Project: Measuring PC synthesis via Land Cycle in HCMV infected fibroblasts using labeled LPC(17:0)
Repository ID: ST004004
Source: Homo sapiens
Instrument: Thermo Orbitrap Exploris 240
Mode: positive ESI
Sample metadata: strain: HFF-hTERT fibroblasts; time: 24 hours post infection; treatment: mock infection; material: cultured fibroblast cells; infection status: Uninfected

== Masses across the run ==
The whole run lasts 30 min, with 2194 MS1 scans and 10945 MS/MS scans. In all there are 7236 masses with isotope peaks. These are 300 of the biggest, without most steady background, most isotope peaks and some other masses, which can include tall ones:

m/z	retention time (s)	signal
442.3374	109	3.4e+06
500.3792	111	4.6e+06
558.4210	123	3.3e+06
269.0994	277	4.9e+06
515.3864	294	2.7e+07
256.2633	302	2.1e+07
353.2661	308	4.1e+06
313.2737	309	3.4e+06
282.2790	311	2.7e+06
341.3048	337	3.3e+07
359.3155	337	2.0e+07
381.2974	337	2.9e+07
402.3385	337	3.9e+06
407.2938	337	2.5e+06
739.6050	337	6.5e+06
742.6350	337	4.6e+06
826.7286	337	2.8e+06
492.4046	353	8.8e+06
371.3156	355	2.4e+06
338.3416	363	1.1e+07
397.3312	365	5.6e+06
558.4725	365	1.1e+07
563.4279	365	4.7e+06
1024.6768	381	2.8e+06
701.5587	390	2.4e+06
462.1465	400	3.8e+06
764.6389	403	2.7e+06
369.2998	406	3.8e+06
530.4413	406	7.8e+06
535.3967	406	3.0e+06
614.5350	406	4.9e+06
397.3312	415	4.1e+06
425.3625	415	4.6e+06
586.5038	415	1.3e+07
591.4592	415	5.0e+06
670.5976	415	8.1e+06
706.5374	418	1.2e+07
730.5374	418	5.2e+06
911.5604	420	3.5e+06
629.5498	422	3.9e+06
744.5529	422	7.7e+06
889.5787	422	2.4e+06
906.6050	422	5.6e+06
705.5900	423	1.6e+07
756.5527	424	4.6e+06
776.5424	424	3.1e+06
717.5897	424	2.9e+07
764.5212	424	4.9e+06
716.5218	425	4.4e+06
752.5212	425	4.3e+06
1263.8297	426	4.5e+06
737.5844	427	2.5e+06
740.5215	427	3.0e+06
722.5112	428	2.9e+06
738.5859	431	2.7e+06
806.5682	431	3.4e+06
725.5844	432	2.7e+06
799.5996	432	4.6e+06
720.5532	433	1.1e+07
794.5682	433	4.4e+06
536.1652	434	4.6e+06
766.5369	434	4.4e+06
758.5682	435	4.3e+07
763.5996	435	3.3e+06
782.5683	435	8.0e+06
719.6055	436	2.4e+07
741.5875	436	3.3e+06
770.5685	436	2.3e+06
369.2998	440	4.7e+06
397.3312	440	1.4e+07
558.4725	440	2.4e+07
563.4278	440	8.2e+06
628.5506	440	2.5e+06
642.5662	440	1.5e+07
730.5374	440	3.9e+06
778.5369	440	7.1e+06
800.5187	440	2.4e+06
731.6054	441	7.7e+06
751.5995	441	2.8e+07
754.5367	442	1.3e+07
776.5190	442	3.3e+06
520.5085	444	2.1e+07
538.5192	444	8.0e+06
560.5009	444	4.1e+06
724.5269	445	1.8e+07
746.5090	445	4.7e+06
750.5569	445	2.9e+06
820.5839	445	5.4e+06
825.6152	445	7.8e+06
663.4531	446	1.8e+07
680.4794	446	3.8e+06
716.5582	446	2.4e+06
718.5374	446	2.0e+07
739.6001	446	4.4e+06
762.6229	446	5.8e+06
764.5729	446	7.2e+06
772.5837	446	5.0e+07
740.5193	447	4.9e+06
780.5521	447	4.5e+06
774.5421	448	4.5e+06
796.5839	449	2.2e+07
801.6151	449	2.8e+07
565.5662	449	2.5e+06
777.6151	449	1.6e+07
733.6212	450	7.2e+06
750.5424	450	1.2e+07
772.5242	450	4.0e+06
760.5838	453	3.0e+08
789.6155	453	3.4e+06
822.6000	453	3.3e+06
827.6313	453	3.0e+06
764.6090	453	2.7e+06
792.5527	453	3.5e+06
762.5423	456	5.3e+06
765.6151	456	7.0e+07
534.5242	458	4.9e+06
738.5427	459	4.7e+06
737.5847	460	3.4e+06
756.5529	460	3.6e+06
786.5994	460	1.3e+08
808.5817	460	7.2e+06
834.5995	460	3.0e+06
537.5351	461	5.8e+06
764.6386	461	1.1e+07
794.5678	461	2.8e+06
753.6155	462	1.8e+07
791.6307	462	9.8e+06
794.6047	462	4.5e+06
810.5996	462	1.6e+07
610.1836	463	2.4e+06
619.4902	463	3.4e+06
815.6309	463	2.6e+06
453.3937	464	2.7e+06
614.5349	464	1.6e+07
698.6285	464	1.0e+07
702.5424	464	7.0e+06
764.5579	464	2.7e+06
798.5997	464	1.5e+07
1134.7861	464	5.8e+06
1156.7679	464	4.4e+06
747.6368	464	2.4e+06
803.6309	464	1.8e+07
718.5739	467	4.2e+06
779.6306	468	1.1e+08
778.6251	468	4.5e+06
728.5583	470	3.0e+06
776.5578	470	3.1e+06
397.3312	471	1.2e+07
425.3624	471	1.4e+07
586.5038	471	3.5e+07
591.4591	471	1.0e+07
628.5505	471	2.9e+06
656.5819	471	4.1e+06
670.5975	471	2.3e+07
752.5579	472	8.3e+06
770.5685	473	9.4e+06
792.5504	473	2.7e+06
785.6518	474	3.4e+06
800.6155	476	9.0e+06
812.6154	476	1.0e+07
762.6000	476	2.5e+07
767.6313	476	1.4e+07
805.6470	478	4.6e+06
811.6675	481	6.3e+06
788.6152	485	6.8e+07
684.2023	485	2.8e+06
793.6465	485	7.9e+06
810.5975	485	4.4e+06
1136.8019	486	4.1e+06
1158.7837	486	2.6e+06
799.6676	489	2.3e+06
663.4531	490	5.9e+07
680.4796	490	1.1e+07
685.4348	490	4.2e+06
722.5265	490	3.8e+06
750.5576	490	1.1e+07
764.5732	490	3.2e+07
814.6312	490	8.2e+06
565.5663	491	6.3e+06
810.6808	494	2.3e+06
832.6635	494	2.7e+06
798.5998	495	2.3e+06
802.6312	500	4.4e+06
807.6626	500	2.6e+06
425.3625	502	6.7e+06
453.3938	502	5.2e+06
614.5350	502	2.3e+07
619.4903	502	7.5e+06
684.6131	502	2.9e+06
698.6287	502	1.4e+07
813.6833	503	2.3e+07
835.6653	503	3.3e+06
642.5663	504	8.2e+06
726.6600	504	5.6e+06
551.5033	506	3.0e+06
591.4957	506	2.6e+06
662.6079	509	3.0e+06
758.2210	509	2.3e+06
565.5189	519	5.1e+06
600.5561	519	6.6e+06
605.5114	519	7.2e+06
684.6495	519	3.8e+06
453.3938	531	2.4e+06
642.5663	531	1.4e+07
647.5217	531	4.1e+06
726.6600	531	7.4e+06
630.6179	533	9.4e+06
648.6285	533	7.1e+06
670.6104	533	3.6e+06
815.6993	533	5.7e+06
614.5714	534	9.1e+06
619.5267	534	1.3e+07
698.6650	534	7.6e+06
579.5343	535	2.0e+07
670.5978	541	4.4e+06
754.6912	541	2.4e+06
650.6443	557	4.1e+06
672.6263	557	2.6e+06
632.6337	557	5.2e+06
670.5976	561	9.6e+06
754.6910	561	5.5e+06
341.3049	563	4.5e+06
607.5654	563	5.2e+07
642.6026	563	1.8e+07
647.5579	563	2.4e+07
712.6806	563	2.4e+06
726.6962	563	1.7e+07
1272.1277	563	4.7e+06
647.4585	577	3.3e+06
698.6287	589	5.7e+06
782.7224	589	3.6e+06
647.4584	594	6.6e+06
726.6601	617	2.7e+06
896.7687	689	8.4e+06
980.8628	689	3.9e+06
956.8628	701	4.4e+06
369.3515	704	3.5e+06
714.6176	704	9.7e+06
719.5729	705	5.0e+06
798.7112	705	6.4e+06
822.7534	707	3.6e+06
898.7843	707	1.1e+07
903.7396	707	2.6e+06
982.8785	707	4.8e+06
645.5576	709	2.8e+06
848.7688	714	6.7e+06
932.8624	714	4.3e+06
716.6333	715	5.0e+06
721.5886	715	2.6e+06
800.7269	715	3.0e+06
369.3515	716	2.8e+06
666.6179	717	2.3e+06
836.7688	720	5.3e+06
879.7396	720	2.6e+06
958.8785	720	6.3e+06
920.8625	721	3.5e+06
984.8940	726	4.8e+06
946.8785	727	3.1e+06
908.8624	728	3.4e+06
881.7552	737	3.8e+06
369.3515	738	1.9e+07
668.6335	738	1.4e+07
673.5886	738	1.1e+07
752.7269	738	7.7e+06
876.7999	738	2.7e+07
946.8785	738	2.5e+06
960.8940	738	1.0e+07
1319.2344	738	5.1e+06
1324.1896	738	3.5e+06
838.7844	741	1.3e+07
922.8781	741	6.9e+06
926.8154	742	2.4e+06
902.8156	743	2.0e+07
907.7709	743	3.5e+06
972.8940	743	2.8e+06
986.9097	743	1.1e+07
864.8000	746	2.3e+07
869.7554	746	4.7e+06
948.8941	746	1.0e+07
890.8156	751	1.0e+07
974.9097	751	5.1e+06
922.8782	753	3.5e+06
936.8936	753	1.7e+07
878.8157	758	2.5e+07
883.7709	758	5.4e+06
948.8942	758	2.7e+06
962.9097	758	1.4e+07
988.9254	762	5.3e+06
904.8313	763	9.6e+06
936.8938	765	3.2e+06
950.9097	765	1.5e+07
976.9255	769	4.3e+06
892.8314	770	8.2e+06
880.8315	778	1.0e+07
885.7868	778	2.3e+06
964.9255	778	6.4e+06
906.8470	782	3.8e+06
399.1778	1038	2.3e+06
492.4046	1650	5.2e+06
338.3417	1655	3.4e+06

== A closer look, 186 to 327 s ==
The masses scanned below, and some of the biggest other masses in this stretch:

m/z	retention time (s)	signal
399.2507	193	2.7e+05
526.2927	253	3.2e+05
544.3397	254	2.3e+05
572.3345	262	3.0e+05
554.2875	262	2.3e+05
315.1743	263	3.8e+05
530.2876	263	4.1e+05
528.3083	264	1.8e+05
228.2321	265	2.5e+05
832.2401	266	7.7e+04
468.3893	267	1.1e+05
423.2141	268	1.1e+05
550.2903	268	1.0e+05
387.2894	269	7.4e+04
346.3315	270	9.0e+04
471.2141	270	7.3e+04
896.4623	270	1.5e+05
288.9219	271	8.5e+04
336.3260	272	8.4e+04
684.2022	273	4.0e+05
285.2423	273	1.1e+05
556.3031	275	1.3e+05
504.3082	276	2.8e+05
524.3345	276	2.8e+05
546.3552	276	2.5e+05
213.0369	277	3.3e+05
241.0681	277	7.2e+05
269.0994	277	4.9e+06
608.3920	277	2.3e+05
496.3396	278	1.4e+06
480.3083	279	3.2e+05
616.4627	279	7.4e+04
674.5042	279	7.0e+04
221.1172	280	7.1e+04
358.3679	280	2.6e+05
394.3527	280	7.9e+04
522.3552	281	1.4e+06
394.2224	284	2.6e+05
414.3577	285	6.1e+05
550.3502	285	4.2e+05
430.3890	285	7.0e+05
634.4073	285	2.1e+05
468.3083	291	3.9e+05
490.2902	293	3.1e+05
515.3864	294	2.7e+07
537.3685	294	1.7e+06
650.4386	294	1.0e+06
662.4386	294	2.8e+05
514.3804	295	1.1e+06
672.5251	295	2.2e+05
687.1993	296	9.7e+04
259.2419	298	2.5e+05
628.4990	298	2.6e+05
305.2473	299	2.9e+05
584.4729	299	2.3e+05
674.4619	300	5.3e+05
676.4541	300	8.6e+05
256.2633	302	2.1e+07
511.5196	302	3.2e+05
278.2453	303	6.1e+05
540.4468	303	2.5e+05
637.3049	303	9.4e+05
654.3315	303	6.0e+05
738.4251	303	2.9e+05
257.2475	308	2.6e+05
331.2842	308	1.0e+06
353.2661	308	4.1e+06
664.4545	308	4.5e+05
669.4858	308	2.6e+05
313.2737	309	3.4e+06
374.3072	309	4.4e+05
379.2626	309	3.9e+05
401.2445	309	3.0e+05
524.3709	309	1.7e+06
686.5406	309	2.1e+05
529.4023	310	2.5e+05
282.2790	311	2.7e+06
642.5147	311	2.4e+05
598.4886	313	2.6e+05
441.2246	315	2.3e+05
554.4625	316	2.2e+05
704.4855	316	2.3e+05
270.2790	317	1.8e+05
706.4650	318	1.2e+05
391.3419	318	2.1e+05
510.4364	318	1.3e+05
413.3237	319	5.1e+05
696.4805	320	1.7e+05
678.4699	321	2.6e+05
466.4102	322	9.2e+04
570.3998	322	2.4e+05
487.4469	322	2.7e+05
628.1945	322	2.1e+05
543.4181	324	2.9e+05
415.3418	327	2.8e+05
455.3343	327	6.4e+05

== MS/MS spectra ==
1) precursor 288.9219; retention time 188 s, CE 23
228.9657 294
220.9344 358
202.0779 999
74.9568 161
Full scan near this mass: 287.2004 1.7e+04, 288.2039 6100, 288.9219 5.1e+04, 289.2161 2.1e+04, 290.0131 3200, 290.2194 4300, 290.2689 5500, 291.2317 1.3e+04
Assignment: Likely inorganic or metal-containing ion. (p = 0.65)

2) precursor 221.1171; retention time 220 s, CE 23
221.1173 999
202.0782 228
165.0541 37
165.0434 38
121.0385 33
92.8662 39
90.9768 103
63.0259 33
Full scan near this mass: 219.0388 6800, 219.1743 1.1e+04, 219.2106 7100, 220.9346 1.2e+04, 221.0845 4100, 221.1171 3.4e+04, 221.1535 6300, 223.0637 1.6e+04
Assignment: Tentative composition C13H17O3+. Possibly formed in the source.

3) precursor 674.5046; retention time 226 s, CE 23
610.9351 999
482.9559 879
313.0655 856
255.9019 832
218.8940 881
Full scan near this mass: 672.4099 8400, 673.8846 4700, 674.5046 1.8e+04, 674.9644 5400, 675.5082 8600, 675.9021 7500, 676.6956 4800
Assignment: Likely inorganic or metal-containing ion. (p = 0.65)

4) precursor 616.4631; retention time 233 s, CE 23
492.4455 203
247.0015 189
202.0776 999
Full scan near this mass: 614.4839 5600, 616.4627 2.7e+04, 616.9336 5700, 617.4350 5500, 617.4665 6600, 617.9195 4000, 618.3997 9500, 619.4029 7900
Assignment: Tentative composition C30H66NO11+. A better scan would help confirm this.

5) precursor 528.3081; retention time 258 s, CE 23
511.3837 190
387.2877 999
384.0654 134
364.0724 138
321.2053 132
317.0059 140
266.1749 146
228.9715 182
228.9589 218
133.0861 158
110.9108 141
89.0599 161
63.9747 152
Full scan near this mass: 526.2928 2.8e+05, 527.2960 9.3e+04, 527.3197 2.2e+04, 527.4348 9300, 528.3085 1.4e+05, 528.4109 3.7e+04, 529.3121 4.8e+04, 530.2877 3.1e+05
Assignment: Lipid: LPE 22:5 (C27H46NO7P, [M+H]+).
Assigned peaks:
  321.2053 = C19H29O4+
  266.1749 = C15H24NO3+

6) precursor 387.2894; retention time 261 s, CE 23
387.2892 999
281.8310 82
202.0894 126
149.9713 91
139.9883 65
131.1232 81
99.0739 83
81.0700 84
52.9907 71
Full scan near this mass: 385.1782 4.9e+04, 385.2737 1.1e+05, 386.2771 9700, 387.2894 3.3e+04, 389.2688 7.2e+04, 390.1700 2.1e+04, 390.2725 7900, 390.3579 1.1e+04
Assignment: Tentative composition C25H39O3+. A better scan would help confirm this.

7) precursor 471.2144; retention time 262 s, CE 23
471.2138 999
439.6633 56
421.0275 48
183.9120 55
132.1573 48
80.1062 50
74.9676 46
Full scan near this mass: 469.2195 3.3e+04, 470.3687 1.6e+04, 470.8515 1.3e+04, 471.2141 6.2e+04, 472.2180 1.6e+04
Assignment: Tentative composition C23H36O8P+. Possibly formed in the source.

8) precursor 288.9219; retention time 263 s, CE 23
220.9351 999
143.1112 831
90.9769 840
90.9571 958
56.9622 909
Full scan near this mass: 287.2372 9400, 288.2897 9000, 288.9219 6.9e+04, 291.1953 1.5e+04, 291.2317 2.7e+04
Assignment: Likely inorganic or metal-containing ion. (p = 0.65)

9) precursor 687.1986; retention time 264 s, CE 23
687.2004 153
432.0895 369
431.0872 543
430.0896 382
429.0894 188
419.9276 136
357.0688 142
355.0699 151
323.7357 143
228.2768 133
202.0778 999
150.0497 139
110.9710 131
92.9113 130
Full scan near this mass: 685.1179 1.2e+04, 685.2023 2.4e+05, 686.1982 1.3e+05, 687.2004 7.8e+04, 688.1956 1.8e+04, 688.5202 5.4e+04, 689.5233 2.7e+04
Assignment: No formula scored well. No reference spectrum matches.

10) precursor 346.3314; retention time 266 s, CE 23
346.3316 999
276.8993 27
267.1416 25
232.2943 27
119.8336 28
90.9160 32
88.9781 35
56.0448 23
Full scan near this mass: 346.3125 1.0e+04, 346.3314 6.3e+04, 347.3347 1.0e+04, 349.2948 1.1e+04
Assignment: Tentative composition C20H44NO3+.

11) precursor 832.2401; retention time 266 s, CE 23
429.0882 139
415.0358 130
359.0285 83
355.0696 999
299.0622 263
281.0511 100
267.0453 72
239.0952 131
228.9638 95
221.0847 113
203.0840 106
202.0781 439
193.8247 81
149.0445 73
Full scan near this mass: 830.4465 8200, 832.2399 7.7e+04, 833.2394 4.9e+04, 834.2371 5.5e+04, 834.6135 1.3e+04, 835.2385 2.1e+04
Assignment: Likely siloxane background ion. (p = 0.95)

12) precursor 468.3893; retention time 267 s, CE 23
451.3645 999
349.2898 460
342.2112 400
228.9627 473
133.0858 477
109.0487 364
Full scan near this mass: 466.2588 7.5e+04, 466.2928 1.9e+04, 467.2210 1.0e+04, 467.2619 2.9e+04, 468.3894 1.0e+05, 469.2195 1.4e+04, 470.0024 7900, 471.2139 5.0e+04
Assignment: The ion is C24H54NO7+. A better scan would help confirm this.

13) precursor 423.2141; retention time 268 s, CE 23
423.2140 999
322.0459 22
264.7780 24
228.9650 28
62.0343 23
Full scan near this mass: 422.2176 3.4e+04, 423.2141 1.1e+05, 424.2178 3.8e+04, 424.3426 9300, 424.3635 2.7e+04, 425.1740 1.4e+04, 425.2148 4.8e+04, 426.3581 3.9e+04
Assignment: Tentative composition C24H32NaO5+. Another ion of the same compound would help confirm this.

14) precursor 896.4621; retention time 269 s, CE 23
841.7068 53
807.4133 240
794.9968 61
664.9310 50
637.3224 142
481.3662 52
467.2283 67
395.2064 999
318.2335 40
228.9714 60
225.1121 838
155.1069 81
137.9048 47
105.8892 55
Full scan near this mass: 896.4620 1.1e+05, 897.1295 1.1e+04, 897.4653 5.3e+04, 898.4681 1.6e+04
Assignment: Ion C45H70NO17+, likely [M+NH4]+ of C45H66O17; structure open. (p = 0.84). Class: Carboxylic acids and derivatives.
Assigned peaks:
  807.4133 = C42H63O15+ (C3H7NO2 lost)
  637.3224 = C33H49O12+
  481.3662 = C32H49O3+
  467.2283 = C24H35O9+
  395.2064 = C21H31O7+
  225.1121 = C12H17O4+
  155.1069 = C9H15O2+

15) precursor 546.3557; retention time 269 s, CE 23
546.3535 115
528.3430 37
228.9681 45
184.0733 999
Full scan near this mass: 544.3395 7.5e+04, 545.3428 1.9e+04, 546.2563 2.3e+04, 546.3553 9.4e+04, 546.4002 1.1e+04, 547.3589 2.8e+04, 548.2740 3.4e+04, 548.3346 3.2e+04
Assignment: Tentatively the lipid LPC 20:3 (C28H52NO7P, [M+H]+). (p = 0.54).
Assigned peaks:
  546.3535 = C28H53NO7P+ precursor
  184.0733 = C5H15NO4P+

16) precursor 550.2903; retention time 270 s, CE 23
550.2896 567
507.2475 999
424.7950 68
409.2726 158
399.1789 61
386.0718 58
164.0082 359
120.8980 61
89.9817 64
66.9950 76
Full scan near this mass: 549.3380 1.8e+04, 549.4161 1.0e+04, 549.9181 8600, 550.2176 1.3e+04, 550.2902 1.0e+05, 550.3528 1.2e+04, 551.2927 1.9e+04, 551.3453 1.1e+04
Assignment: Appears at about the same time as scan 5, and the two masses fit one molecule, C27H46NO7P, as [M+H]+ there and [M+Na]+ here. The ion is then C27H46NNaO7P+.
Assigned peaks:
  550.2896 = C27H46NNaO7P+ precursor
  507.2475 = C25H41NaO7P+ (C2H5N lost)
  164.0082 = C2H8NNaO4P+
  89.9817 = CNO4+

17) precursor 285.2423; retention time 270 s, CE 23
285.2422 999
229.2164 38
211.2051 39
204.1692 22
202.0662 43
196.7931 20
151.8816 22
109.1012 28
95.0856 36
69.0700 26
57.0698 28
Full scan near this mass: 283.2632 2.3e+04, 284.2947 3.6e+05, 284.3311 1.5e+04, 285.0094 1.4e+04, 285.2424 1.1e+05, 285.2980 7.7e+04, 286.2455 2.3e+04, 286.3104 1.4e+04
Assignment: Tentative composition C17H33O3+. (p = 0.73).
Assigned peaks:
  285.2422 = C17H33O3+ precursor
  229.2164 = C14H29O2+ (C3H4O lost)
  211.2051 = C14H27O+ (C3H6O2 lost)
  109.1012 = C8H13+
  95.0856 = C7H11+
  69.0700 = C5H9+
  57.0698 = C4H9+

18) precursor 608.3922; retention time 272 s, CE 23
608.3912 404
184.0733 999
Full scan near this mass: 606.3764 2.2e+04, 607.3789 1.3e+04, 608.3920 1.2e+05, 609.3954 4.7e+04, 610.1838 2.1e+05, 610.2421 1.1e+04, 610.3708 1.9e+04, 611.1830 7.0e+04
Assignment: Tentative composition C30H59NO9P+. (p = 0.75). Class: Glycerophospholipids.
Assigned peaks:
  608.3912 = C30H59NO9P+ precursor
  184.0733 = C5H15NO4P+

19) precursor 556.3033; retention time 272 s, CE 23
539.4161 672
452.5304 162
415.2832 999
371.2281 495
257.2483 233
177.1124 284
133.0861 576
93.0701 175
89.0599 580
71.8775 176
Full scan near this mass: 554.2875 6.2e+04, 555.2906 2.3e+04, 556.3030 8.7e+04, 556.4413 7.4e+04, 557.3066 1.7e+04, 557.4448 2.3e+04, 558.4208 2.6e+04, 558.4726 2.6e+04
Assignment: Tentative composition C28H47NO8P+. (p = 0.75).
Assigned peaks:
  415.2832 = C26H39O4+
  257.2483 = C16H33O2+
  93.0701 = C7H9+

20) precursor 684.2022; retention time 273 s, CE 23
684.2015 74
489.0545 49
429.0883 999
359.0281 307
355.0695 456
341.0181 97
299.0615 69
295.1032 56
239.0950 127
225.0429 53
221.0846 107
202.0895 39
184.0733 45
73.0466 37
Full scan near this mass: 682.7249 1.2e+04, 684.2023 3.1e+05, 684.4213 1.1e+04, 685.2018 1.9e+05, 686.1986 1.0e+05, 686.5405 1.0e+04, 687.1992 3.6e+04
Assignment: Likely siloxane background ion. (p = 0.95)

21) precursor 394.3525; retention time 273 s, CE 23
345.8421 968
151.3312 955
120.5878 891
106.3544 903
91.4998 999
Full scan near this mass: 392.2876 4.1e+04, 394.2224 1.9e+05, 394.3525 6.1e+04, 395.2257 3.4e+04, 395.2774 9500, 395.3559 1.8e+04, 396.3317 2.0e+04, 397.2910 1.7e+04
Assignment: Tentative composition C21H48NO5+. Another ion of the same compound would help confirm this. Much of the strong signal is not assigned to this ion. The spectrum may be mixed.

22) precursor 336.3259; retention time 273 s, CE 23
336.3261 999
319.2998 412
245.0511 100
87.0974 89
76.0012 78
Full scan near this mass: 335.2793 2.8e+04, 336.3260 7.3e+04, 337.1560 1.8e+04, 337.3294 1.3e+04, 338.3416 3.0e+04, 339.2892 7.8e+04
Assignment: Tentative composition C22H42NO+. (p = 0.88).
Assigned peaks:
  336.3261 = C22H42NO+ precursor
  319.2998 = C22H39O+ (NH3 lost)

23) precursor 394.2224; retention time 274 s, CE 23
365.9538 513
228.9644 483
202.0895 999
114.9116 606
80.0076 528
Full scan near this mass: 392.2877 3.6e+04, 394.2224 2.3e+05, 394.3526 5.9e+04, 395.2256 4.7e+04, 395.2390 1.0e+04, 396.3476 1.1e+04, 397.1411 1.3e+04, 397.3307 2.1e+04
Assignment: Tentative composition C21H32NO6+. A better scan would help confirm this. Much of the strong signal is not assigned to this ion.

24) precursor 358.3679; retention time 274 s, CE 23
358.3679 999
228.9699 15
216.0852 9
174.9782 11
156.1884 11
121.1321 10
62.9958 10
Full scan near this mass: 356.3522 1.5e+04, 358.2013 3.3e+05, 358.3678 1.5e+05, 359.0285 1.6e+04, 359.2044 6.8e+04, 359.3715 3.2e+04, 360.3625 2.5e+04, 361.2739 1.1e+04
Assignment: Tentative composition C22H48NO2+. The spectrum may be mixed.

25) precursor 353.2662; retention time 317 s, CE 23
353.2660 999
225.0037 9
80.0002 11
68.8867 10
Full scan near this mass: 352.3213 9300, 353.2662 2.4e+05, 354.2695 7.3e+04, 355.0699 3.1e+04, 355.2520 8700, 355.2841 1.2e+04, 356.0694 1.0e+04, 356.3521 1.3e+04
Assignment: Likely siloxane background ion. A better scan would help confirm this. (p = 0.93)

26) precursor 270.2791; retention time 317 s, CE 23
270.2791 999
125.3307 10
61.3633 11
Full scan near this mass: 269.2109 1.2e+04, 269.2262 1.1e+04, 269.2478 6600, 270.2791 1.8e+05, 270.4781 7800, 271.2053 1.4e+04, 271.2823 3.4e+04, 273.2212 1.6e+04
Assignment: Tentative composition C17H36NO+. A better scan would help confirm this.

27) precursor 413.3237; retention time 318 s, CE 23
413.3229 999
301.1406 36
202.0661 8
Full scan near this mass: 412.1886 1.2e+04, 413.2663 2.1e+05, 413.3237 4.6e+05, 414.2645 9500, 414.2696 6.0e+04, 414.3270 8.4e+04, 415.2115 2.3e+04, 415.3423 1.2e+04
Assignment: The ion is C22H46NaO5+. Another ion of the same compound would help confirm this.

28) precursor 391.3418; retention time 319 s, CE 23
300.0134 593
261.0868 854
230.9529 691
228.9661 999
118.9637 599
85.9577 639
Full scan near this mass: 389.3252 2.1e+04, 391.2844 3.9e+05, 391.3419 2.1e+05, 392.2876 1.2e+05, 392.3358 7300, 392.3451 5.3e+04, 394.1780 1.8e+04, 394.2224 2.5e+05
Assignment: The ion is C22H47O5+. A better scan would help confirm this. Much of the strong signal is not assigned to this ion. The spectrum may be mixed.

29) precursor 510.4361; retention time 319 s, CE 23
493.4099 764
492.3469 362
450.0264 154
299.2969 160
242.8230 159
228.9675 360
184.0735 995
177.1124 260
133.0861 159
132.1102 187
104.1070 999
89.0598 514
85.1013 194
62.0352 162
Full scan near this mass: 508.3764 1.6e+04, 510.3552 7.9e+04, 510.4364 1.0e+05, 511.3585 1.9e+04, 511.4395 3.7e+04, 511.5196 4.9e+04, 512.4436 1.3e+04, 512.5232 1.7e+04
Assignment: Losses from the precursor: NH3 to 493.4099. No formula scored well. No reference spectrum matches.

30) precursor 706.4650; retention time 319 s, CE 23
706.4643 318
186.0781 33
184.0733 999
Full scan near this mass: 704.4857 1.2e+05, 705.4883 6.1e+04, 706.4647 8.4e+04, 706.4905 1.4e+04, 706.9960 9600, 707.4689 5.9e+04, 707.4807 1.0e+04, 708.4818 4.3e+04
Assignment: The ion is C36H69NO10P+. (p = 0.98). Class: Glycerophospholipids.
Assigned peaks:
  706.4643 = C36H69NO10P+ precursor
  184.0733 = C5H15NO4P+

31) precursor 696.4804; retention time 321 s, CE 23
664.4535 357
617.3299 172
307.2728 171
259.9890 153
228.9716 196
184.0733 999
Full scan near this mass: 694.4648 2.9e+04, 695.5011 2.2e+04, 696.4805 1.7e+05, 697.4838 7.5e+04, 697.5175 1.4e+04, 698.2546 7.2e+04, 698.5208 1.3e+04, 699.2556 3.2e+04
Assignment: Tentative composition C35H71NO10P+. Another ion of the same compound would help confirm this. (p = 0.72).
Assigned peaks:
  664.4535 = C34H67NO9P+ (CH4O lost)
  184.0733 = C5H15NO4P+

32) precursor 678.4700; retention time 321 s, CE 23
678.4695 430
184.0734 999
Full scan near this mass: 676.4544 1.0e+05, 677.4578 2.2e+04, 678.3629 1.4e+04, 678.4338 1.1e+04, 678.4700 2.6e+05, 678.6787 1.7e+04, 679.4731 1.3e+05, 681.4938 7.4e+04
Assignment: Tentative composition C35H69NO9P+. (p = 0.52).
Assigned peaks:
  678.4695 = C35H69NO9P+ precursor
  184.0734 = C5H15NO4P+

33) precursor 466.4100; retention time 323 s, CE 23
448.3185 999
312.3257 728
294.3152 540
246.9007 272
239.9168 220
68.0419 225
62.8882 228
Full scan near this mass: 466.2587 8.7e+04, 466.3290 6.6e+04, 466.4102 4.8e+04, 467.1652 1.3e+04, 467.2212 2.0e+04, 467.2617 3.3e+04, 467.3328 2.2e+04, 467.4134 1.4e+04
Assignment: Tentative composition C25H56NO6+. A better scan would help confirm this. The spectrum may be mixed.

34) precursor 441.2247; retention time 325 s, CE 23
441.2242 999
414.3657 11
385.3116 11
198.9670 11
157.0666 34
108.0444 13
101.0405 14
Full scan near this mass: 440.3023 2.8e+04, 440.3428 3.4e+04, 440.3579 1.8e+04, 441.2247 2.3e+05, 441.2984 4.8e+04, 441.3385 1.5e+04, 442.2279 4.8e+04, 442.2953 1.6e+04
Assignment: Tentative composition C24H34NaO6+. Another ion of the same compound would help confirm this.

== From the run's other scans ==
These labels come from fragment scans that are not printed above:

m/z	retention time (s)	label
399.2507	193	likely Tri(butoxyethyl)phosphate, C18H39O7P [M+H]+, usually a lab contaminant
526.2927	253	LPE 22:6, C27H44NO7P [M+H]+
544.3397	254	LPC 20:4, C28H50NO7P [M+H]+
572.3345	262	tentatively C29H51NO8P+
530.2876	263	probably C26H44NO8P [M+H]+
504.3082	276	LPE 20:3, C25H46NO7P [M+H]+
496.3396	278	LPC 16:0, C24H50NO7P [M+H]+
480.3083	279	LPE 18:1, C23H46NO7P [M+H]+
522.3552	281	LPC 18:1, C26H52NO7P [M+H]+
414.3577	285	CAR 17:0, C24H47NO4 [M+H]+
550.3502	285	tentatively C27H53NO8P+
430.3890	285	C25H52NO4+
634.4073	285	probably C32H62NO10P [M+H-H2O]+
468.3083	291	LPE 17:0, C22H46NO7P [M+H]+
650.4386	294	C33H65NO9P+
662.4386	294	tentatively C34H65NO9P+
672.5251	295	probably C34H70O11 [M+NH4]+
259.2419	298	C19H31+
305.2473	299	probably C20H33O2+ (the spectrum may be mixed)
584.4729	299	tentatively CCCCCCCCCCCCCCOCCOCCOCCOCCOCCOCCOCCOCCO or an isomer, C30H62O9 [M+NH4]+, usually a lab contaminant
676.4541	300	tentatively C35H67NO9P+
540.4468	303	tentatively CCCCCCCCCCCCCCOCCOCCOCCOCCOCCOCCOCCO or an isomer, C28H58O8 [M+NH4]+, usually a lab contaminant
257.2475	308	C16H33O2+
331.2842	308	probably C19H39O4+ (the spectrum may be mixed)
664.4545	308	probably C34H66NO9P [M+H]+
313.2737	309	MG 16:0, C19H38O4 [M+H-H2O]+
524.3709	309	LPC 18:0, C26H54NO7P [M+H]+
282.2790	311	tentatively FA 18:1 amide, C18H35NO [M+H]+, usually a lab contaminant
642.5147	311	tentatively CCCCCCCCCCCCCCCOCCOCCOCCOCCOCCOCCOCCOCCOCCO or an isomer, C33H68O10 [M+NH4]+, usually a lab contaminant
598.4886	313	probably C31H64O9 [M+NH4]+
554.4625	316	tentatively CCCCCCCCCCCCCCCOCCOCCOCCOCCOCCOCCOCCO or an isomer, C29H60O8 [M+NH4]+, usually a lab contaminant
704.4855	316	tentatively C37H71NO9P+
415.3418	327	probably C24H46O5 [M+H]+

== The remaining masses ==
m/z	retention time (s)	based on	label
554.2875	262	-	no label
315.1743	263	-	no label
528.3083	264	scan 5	LPE 22:5, C27H46NO7P [M+H]+
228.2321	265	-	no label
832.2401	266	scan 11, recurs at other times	probably a siloxane background ion (perhaps background, or a peak's tail)
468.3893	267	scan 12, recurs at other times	probably C24H54NO7+ (perhaps background, or a peak's tail)
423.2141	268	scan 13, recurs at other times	tentatively C24H32NaO5+ (perhaps background, or a peak's tail)
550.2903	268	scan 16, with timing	probably [M+Na]+ of the molecule that gives 528.3083 (LPE 22:5)
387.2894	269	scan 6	tentatively C25H39O3+
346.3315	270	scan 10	tentatively C20H44NO3+
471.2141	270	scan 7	tentatively C23H36O8P+
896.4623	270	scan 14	probably C45H66O17 [M+NH4]+
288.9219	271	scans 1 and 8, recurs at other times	probably an inorganic or metal-containing ion (perhaps background, or a peak's tail)
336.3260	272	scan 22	tentatively C22H42NO+
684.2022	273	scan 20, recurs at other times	probably a siloxane background ion (perhaps background, or a peak's tail)
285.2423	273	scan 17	tentatively C17H33O3+
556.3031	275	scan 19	tentatively C28H47NO8P+
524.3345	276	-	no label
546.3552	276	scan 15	tentatively LPC 20:3, C28H52NO7P [M+H]+
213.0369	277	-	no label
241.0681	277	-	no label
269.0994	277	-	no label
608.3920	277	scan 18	tentatively C30H59NO9P+
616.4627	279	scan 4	tentatively C30H66NO11+
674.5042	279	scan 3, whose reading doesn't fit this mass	no label
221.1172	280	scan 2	tentatively C13H17O3+
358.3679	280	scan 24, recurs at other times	tentatively C22H48NO2+ (the spectrum may be mixed) (perhaps background, or a peak's tail)
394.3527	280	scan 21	tentatively C21H48NO5+ (the spectrum may be mixed)
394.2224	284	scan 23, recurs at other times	tentatively C21H32NO6+ (the spectrum may be mixed) (perhaps background, or a peak's tail)
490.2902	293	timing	probably [M+Na]+ of the molecule that gives 468.3083 (LPE 17:0)
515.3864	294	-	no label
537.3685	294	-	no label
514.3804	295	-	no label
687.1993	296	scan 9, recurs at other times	no label (perhaps background, or a peak's tail)
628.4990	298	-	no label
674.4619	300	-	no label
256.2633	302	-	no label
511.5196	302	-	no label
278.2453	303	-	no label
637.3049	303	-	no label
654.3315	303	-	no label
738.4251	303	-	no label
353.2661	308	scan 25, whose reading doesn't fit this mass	no label
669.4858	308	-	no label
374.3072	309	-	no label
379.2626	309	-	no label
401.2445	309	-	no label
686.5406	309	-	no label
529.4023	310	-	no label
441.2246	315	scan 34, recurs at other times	tentatively C24H34NaO6+ (perhaps background, or a peak's tail)
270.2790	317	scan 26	tentatively C17H36NO+
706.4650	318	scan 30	C36H69NO10P+
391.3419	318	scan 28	probably C22H47O5+ (the spectrum may be mixed)
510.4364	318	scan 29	no label
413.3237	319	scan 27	probably C22H46NaO5+
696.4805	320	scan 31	tentatively C35H71NO10P+
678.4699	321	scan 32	tentatively C35H69NO9P+
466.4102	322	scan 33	tentatively C25H56NO6+ (the spectrum may be mixed)
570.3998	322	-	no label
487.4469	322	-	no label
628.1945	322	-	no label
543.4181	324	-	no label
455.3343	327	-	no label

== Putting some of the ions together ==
- At 264 s, 2 masses probably come from one molecule, LPE 22:5 (C27H46NO7P): 528.3083 [M+H]+ and 550.2903 [M+Na]+.
- At 291 s, 2 masses probably come from one molecule, LPE 17:0 (C22H46NO7P): 468.3083 [M+H]+ and 490.2902 [M+Na]+.